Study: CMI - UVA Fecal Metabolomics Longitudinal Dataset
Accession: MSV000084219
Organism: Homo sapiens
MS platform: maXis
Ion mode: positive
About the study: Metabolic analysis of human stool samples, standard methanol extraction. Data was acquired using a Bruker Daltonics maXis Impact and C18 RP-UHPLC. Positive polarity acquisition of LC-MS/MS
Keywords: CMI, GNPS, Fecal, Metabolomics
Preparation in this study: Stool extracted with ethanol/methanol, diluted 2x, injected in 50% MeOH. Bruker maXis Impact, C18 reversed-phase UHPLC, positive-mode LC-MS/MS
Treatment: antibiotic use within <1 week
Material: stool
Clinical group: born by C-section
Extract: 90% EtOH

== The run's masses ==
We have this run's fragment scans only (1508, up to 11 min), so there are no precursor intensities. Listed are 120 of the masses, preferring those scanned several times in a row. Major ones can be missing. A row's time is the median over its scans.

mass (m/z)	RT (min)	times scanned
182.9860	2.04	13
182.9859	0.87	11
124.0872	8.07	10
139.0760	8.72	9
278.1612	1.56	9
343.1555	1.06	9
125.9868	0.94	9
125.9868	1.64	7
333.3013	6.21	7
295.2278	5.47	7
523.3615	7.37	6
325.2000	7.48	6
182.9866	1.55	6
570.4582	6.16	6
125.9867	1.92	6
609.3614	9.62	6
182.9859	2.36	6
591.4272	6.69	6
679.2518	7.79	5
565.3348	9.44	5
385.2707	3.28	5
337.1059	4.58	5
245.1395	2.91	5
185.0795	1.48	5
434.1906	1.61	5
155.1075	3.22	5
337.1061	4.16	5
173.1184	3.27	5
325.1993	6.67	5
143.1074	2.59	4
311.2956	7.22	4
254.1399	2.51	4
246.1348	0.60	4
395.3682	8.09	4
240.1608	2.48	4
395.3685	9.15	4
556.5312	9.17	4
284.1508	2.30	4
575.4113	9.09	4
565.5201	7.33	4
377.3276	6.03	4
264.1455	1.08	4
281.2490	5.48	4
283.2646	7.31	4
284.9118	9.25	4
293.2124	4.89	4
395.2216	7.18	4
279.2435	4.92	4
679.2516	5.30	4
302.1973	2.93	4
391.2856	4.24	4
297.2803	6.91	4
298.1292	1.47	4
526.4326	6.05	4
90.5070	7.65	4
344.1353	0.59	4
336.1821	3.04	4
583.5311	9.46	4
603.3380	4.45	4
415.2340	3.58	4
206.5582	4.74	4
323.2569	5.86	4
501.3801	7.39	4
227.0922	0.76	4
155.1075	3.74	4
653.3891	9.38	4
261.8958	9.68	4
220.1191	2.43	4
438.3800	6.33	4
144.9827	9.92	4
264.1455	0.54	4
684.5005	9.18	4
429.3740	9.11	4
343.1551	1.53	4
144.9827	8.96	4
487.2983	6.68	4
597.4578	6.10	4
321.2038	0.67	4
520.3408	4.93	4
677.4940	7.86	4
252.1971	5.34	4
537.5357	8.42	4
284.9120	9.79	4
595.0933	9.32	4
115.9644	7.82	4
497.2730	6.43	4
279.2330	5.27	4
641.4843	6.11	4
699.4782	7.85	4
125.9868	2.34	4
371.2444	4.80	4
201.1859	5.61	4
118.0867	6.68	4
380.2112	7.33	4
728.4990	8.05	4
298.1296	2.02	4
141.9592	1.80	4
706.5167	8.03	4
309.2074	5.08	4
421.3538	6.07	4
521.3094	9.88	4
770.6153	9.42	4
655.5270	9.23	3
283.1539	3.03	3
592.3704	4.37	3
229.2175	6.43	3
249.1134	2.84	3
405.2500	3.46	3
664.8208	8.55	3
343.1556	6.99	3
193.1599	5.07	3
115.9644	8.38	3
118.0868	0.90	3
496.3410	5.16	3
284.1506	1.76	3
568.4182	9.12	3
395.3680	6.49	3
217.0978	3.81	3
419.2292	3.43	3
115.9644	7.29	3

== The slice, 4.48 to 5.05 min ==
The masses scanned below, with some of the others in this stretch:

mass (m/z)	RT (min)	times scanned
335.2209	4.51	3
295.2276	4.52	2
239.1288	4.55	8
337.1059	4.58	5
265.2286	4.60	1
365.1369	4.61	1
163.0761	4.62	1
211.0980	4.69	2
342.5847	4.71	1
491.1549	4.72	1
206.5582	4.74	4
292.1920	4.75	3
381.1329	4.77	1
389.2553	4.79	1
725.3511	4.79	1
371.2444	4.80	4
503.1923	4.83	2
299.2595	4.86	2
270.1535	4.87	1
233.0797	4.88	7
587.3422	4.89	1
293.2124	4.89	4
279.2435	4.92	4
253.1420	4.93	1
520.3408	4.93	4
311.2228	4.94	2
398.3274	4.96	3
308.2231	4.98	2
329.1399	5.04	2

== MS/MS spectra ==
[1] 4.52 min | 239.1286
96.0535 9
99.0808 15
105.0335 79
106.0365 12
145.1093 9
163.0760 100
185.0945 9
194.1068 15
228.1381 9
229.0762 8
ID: C13H19O4+; most likely C13H18O4 as [M+H]+. No structure assigned. Estimated probability 0.81. Likely class: Benzene and substituted derivatives.
Peaks: 163.0760 = C10H11O2+ (C3H8O2 lost) | 105.0335 = C7H5O+ (C6H14O3 lost) | 99.0808 = C6H11O+ (C7H8O3 lost)
Structure candidates for C13H18O4 [M+H]+, most likely first: 10% (2,4-dihydroxy-3-methylpentyl) benzoate, CC(O)C(C)C(O)COC(=O)c1ccccc1 | 7% 2,6-dihydroxyhexyl benzoate, O=C(OCC(O)CCCCO)c1ccccc1 | 3% (1,4-dihydroxy-2,3-dimethylbutyl) benzoate, CC(CO)C(C)C(O)OC(=O)c1ccccc1 | 3% 2-(2-hydroxypropoxy)propyl benzoate, CC(O)COC(C)COC(=O)c1ccccc1 | 77% not listed

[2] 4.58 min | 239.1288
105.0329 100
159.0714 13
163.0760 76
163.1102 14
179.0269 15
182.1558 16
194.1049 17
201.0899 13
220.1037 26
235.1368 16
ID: C13H19O4+; most likely C13H18O4 as [M+H]+. No structure assigned. Estimated probability 0.93. Likely class: Benzene and substituted derivatives. This scan alone may not settle the call.
Peaks: 163.0760 = C10H11O2+ (C3H8O2 lost) | 105.0329 = C7H5O+ (C6H14O3 lost)

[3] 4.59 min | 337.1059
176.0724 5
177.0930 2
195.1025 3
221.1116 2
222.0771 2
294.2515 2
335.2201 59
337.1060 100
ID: Tentative composition C18H18NaO5+. This ion alone may not settle the call.

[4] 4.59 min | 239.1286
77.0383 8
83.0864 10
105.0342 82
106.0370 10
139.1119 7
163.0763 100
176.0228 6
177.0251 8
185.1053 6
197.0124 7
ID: C13H19O4+; most likely C13H18O4 as [M+H]+. No structure assigned. Estimated probability 0.93. Likely class: Benzene and substituted derivatives. This scan alone may not settle the call.
Peaks: 163.0763 = C10H11O2+ (C3H8O2 lost) | 139.1119 = C9H15O+ (C4H4O3 lost) | 105.0342 = C7H5O+ (C6H14O3 lost) | 83.0864 = C6H11+ (C7H8O4 lost) | 77.0383 = C6H5+ (C7H14O4 lost)
Structure candidates for C13H18O4 [M+H]+, most likely first: 17% 1-(2-hydroxypropoxy)propan-2-yl benzoate, CC(O)COCC(C)OC(=O)c1ccccc1 | 8% 1-(1-hydroxypropan-2-yloxy)propan-2-yl benzoate, CC(CO)OCC(C)OC(=O)c1ccccc1 | 8% 2-(2-hydroxypropoxy)propyl benzoate, CC(O)COC(C)COC(=O)c1ccccc1 | 5% 3-(3-hydroxypropoxy)propyl benzoate, O=C(OCCCOCCCO)c1ccccc1 | 4% 2-(1-hydroxypropan-2-yloxy)propyl benzoate, CC(CO)OC(C)COC(=O)c1ccccc1 | 58% not listed

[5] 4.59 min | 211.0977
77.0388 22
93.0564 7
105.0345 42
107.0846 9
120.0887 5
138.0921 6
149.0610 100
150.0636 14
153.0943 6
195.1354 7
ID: C11H15O4+; most likely C11H14O4 as [M+H]+. No structure assigned. This scan alone may not settle the call. Estimated probability 0.87.
Peaks: 149.0610 = C9H9O2+ (C2H6O2 lost) | 105.0345 = C7H5O+ (C4H10O3 lost) | 77.0388 = C6H5+ (C5H10O4 lost)
Structure candidates for C11H14O4 [M+H]+, most likely first: 26% 2-(2-Hydroxyethoxy)ethyl benzoate, O=C(OCCOCCO)c1ccccc1 | 74% not listed

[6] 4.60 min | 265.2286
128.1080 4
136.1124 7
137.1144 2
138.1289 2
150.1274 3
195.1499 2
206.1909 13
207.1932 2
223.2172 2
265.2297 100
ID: Tentative composition C16H29N2O+. Estimated probability 0.61.
Peaks: 265.2297 = precursor | 223.2172 = C14H27N2+ (C2H2O lost) | 206.1909 = C14H24N+ (C2H5NO lost) | 195.1499 = C11H19N2O+ (C5H10 lost) | 150.1274 = C10H16N+ (C6H13NO lost) | 138.1289 = C9H16N+ (C7H13NO lost) | 136.1124 = C9H14N+ (C7H15NO lost) | 128.1080 = C7H14NO+ (C9H15N lost)

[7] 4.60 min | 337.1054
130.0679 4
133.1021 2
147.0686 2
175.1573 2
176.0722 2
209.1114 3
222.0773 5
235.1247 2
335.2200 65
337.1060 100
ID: Tentative composition C18H18NaO5+. This ion alone may not settle the call.

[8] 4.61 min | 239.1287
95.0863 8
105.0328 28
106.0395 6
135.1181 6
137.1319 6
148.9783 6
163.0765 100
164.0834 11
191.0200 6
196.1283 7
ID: C13H19O4+; most likely C13H18O4 as [M+H]+. No structure assigned. Estimated probability 0.93. Likely class: Benzene and substituted derivatives. This scan alone may not settle the call.
Peaks: 164.0834 = C10H12O2+• | 163.0765 = C10H11O2+ (C3H8O2 lost) | 135.1181 = C10H15+ (C3H4O4 lost) | 95.0863 = C7H11+ (C6H8O4 lost)
Structure candidates for C13H18O4 [M+H]+, most likely first: 17% 1-(2-hydroxypropoxy)propan-2-yl benzoate, CC(O)COCC(C)OC(=O)c1ccccc1 | 8% 1-(1-hydroxypropan-2-yloxy)propan-2-yl benzoate, CC(CO)OCC(C)OC(=O)c1ccccc1 | 8% 2-(2-hydroxypropoxy)propyl benzoate, CC(O)COC(C)COC(=O)c1ccccc1 | 5% 3-(3-hydroxypropoxy)propyl benzoate, O=C(OCCCOCCCO)c1ccccc1 | 4% 2-(1-hydroxypropan-2-yloxy)propyl benzoate, CC(CO)OC(C)COC(=O)c1ccccc1 | 58% not listed

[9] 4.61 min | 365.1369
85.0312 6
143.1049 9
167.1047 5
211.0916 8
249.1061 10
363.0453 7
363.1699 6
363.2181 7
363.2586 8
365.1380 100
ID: Tentative composition C20H22NaO5+. This ion alone may not settle the call.

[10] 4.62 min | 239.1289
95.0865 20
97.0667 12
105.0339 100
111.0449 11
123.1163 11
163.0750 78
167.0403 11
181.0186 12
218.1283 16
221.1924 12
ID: Tentative composition C13H19O4+. Estimated probability 0.61. Likely class: Benzene and substituted derivatives.
Peaks: 163.0750 = C10H11O2+ (C3H8O2 lost) | 123.1163 = C9H15+ (C4H4O4 lost) | 111.0449 = C6H7O2+ (C7H12O2 lost) | 105.0339 = C7H5O+ (C6H14O3 lost) | 95.0865 = C7H11+ (C6H8O4 lost)
Structure candidates for C13H18O4 [M+H]+, most likely first: 5% 2-(2-hydroxypropoxy)propyl benzoate, CC(O)COC(C)COC(=O)c1ccccc1 | 4% 4-(2-hydroxyethoxy)butyl benzoate, O=C(OCCCCOCCO)c1ccccc1 | 3% 2-(1-hydroxypropan-2-yloxy)propyl benzoate, CC(CO)OC(C)COC(=O)c1ccccc1 | 88% not listed

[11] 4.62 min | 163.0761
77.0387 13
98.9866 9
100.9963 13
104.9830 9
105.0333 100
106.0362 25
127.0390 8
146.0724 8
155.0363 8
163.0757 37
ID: C10H11O2+; most likely C10H10O2 as [M+H]+. No structure assigned. This scan alone may not settle the call. Estimated probability 0.83.
Peaks: 163.0757 = precursor | 105.0333 = C7H5O+ (C3H6O lost) | 77.0387 = C6H5+ (C4H6O2 lost)
Structure candidates for C10H10O2 [M+H]+, most likely first: 28% Allyl benzoate, C=CCOC(=O)c1ccccc1 | 12% Benzoylacetone, CC(=O)CC(=O)c1ccccc1 | 10% 1-(7-methoxycyclohepta-1,3,4,6-tetraen-1-yl)ethanone, COC1=CC=C=CC=C1C(C)=O | 50% not listed

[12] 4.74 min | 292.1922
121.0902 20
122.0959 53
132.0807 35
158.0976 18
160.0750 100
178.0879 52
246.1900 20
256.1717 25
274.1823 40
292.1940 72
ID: C17H26NO3+; most likely C17H25NO3 as [M+H]+. No structure assigned. Estimated probability 0.78.
Peaks: 292.1940 = precursor | 274.1823 = C17H24NO2+ (H2O lost) | 256.1717 = C17H22NO+ (2 H2O lost) | 178.0879 = C10H12NO2+ (C7H14O lost) | 158.0976 = C11H12N+ (C6H14O3 lost) | 132.0807 = C9H10N+ (C8H16O3 lost) | 122.0959 = C8H12N+ (C9H14O3 lost)

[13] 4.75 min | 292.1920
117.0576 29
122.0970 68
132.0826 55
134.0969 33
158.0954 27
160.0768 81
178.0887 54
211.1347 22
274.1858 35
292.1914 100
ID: C17H26NO3+; most likely C17H25NO3 as [M+H]+. No structure assigned.

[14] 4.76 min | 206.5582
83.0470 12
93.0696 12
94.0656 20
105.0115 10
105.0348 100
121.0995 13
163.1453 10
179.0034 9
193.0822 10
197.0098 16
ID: Unknown.

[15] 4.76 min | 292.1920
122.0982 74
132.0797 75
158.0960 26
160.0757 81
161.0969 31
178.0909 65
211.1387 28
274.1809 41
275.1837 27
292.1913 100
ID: C17H26NO3+; most likely C17H25NO3 as [M+H]+. No structure assigned. Some main peaks are unassigned, so the spectrum may be mixed.

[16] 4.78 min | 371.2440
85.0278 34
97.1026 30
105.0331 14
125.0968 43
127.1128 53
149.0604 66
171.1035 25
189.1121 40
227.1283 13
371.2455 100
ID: Tentative composition C20H35O6+. This scan alone may not settle the call. Estimated probability 0.77.
Peaks: 371.2455 = precursor | 227.1283 = C12H19O4+ (C8H16O2 lost) | 189.1121 = C9H17O4+ (C11H18O2 lost) | 149.0604 = C9H9O2+ | 127.1128 = C8H15O+ | 125.0968 = C8H13O+ | 105.0331 = C7H5O+ | 97.1026 = C7H13+ | 85.0278 = C4H5O2+

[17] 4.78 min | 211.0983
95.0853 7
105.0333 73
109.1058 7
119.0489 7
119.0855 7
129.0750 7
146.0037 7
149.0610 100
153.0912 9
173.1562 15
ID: By mass alone: 119.0855 C9H11+, 95.0853 C7H11+.

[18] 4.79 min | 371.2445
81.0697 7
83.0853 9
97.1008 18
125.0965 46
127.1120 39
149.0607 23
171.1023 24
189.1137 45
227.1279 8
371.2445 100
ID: Tentative composition C20H35O6+. This scan alone may not settle the call. Estimated probability 0.74.
Peaks: 371.2445 = precursor | 227.1279 = C12H19O4+ (C8H16O2 lost) | 189.1137 = C9H17O4+ (C11H18O2 lost) | 171.1023 = C9H15O3+ | 149.0607 = C9H9O2+ | 127.1120 = C8H15O+ | 125.0965 = C8H13O+ | 97.1008 = C7H13+ | 83.0853 = C6H11+ | 81.0697 = C6H9+

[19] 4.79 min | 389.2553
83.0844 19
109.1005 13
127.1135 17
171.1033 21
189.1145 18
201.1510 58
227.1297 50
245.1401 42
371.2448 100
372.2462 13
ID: Ranked ion formulas (unconfirmed): C21H33N4O3+, score 0.83. Top candidate: [M+H]+ of C21H32N4O3. If C21H33N4O3+: assigned ions: 371.2448 C21H31N4O2+, 245.1401 C13H17N4O+, 227.1297 C13H15N4+, 189.1145 C10H13N4+, 171.1033 C9H15O3+. Precursor loses H2O to 371.2448.

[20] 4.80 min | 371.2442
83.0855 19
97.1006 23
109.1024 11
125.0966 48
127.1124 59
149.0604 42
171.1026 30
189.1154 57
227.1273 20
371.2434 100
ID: Tentative composition C20H35O6+. This scan alone may not settle the call. Estimated probability 0.72.
Peaks: 371.2434 = precursor | 227.1273 = C12H19O4+ (C8H16O2 lost) | 171.1026 = C9H15O3+ | 149.0604 = C9H9O2+ | 127.1124 = C8H15O+ | 125.0966 = C8H13O+ | 109.1024 = C8H13+ | 97.1006 = C7H13+ | 83.0855 = C6H11+

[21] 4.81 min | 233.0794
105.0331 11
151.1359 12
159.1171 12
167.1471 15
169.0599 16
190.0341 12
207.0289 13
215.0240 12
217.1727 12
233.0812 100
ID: Tentative composition C11H14NaO4+. This scan alone may not settle the call. Some main peaks are unassigned, so the spectrum may be mixed.

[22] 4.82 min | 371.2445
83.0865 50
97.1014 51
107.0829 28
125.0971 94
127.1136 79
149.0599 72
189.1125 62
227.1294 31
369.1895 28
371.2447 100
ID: Tentative composition C20H35O6+. This scan alone may not settle the call.

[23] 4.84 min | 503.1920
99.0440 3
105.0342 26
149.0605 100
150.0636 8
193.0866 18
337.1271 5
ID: C26H31O10+; most likely C26H30O10 as [M+H]+. No structure assigned. Estimated probability 0.96. Likely class: Benzene and substituted derivatives.
Peaks: 193.0866 = C11H13O3+ | 149.0605 = C9H9O2+ | 105.0342 = C7H5O+
Structure candidates for C26H30O10 [M+H]+, most likely first: 22% O=C(CCC(=O)OCCOCCOC(=O)c1ccccc1)OCCOCCOC(=O)c1ccccc1 (in silico) | 78% not listed

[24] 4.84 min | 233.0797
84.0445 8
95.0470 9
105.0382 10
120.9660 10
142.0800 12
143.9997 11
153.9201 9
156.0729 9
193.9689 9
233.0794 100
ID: Tentative composition C11H14NaO4+. This scan alone may not settle the call.

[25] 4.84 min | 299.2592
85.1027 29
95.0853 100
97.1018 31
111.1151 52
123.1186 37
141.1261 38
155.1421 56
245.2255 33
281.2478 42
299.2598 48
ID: Tentative composition C18H35O3+. This scan alone may not settle the call. Some main peaks are unassigned, so the spectrum may be mixed.

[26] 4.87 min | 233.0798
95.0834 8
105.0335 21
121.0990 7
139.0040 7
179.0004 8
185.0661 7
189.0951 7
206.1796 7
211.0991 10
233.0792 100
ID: Tentative composition C11H14NaO4+. This scan alone may not settle the call.

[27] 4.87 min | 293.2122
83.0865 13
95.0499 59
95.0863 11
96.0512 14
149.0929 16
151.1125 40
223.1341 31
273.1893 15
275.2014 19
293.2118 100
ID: Tentative composition C18H29O3+. Estimated probability 0.83.
Peaks: 275.2014 = C18H27O2+ (H2O lost) | 223.1341 = C13H19O3+ (C5H10 lost) | 151.1125 = C10H15O+ (C8H14O2 lost) | 95.0863 = C7H11+ (C11H18O3 lost) | 95.0499 = C6H7O+ (C12H22O2 lost) | 83.0865 = C6H11+
Structure candidates for C18H28O3 [M+H]+, most likely first: 14% Mueggelone, CCC=CCC1OC1C=CC1CCCCCCCC(=O)O1 | 86% not listed

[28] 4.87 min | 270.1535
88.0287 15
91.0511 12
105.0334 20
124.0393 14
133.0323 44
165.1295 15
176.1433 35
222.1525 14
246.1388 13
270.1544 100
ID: Ranked ion formulas (unconfirmed): C14H24NO2S+, score 0.32.

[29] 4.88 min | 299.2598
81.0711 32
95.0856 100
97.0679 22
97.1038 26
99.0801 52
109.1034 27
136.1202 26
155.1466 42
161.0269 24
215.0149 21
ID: Tentative composition C18H35O3+. Some main peaks are unassigned, so the spectrum may be mixed.

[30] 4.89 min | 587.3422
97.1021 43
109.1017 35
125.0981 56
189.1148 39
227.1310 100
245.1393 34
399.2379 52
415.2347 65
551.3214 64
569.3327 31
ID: Tentative composition C30H51O11+. This scan alone may not settle the call.

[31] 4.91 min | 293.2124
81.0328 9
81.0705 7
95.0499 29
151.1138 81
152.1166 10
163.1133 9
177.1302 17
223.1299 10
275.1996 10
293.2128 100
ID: The ion is C18H29O3+. This scan alone may not settle the call.

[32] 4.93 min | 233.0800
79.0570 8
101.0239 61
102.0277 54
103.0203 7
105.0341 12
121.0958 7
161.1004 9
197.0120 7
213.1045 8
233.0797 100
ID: Tentative composition C11H14NaO4+. This scan alone may not settle the call.

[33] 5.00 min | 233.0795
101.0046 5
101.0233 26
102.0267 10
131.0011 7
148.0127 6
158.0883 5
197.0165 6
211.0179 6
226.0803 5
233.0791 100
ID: Tentative composition C11H14NaO4+. This scan alone may not settle the call.

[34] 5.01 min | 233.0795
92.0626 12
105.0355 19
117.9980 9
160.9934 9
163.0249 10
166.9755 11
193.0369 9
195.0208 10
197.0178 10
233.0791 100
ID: Tentative composition C11H14NaO4+. This scan alone may not settle the call.

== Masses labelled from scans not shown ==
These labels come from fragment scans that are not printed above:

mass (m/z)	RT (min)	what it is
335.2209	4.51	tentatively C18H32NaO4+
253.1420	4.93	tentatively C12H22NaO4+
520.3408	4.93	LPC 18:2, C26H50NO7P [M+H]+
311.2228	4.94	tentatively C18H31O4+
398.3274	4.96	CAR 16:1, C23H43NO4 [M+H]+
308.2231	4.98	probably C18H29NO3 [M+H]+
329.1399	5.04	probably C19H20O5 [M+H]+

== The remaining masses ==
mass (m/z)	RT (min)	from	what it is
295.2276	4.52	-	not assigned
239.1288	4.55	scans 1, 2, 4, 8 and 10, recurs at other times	probably C13H18O4 [M+H]+ (perhaps background, or a peak's tail)
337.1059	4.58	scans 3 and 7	tentatively C18H18NaO5+
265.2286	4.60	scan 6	tentatively C16H29N2O+
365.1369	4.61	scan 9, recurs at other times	tentatively C20H22NaO5+ (perhaps background, or a peak's tail)
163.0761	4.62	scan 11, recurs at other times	probably C10H10O2 [M+H]+ (perhaps background, or a peak's tail)
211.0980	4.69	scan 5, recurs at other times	probably C11H14O4 [M+H]+ (perhaps background, or a peak's tail)
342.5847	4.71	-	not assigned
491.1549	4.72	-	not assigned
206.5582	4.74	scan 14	not assigned
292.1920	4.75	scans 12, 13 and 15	probably C17H25NO3 [M+H]+
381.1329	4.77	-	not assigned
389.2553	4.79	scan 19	not assigned
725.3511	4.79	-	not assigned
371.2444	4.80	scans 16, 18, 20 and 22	tentatively C20H35O6+
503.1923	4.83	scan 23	probably C26H30O10 [M+H]+
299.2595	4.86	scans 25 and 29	tentatively C18H35O3+ (the spectrum may be mixed)
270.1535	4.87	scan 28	not assigned
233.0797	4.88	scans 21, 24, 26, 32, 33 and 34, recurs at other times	tentatively C11H14NaO4+ (the spectrum may be mixed) (perhaps background, or a peak's tail)
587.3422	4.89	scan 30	tentatively C30H51O11+
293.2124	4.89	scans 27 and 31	tentatively C18H29O3+
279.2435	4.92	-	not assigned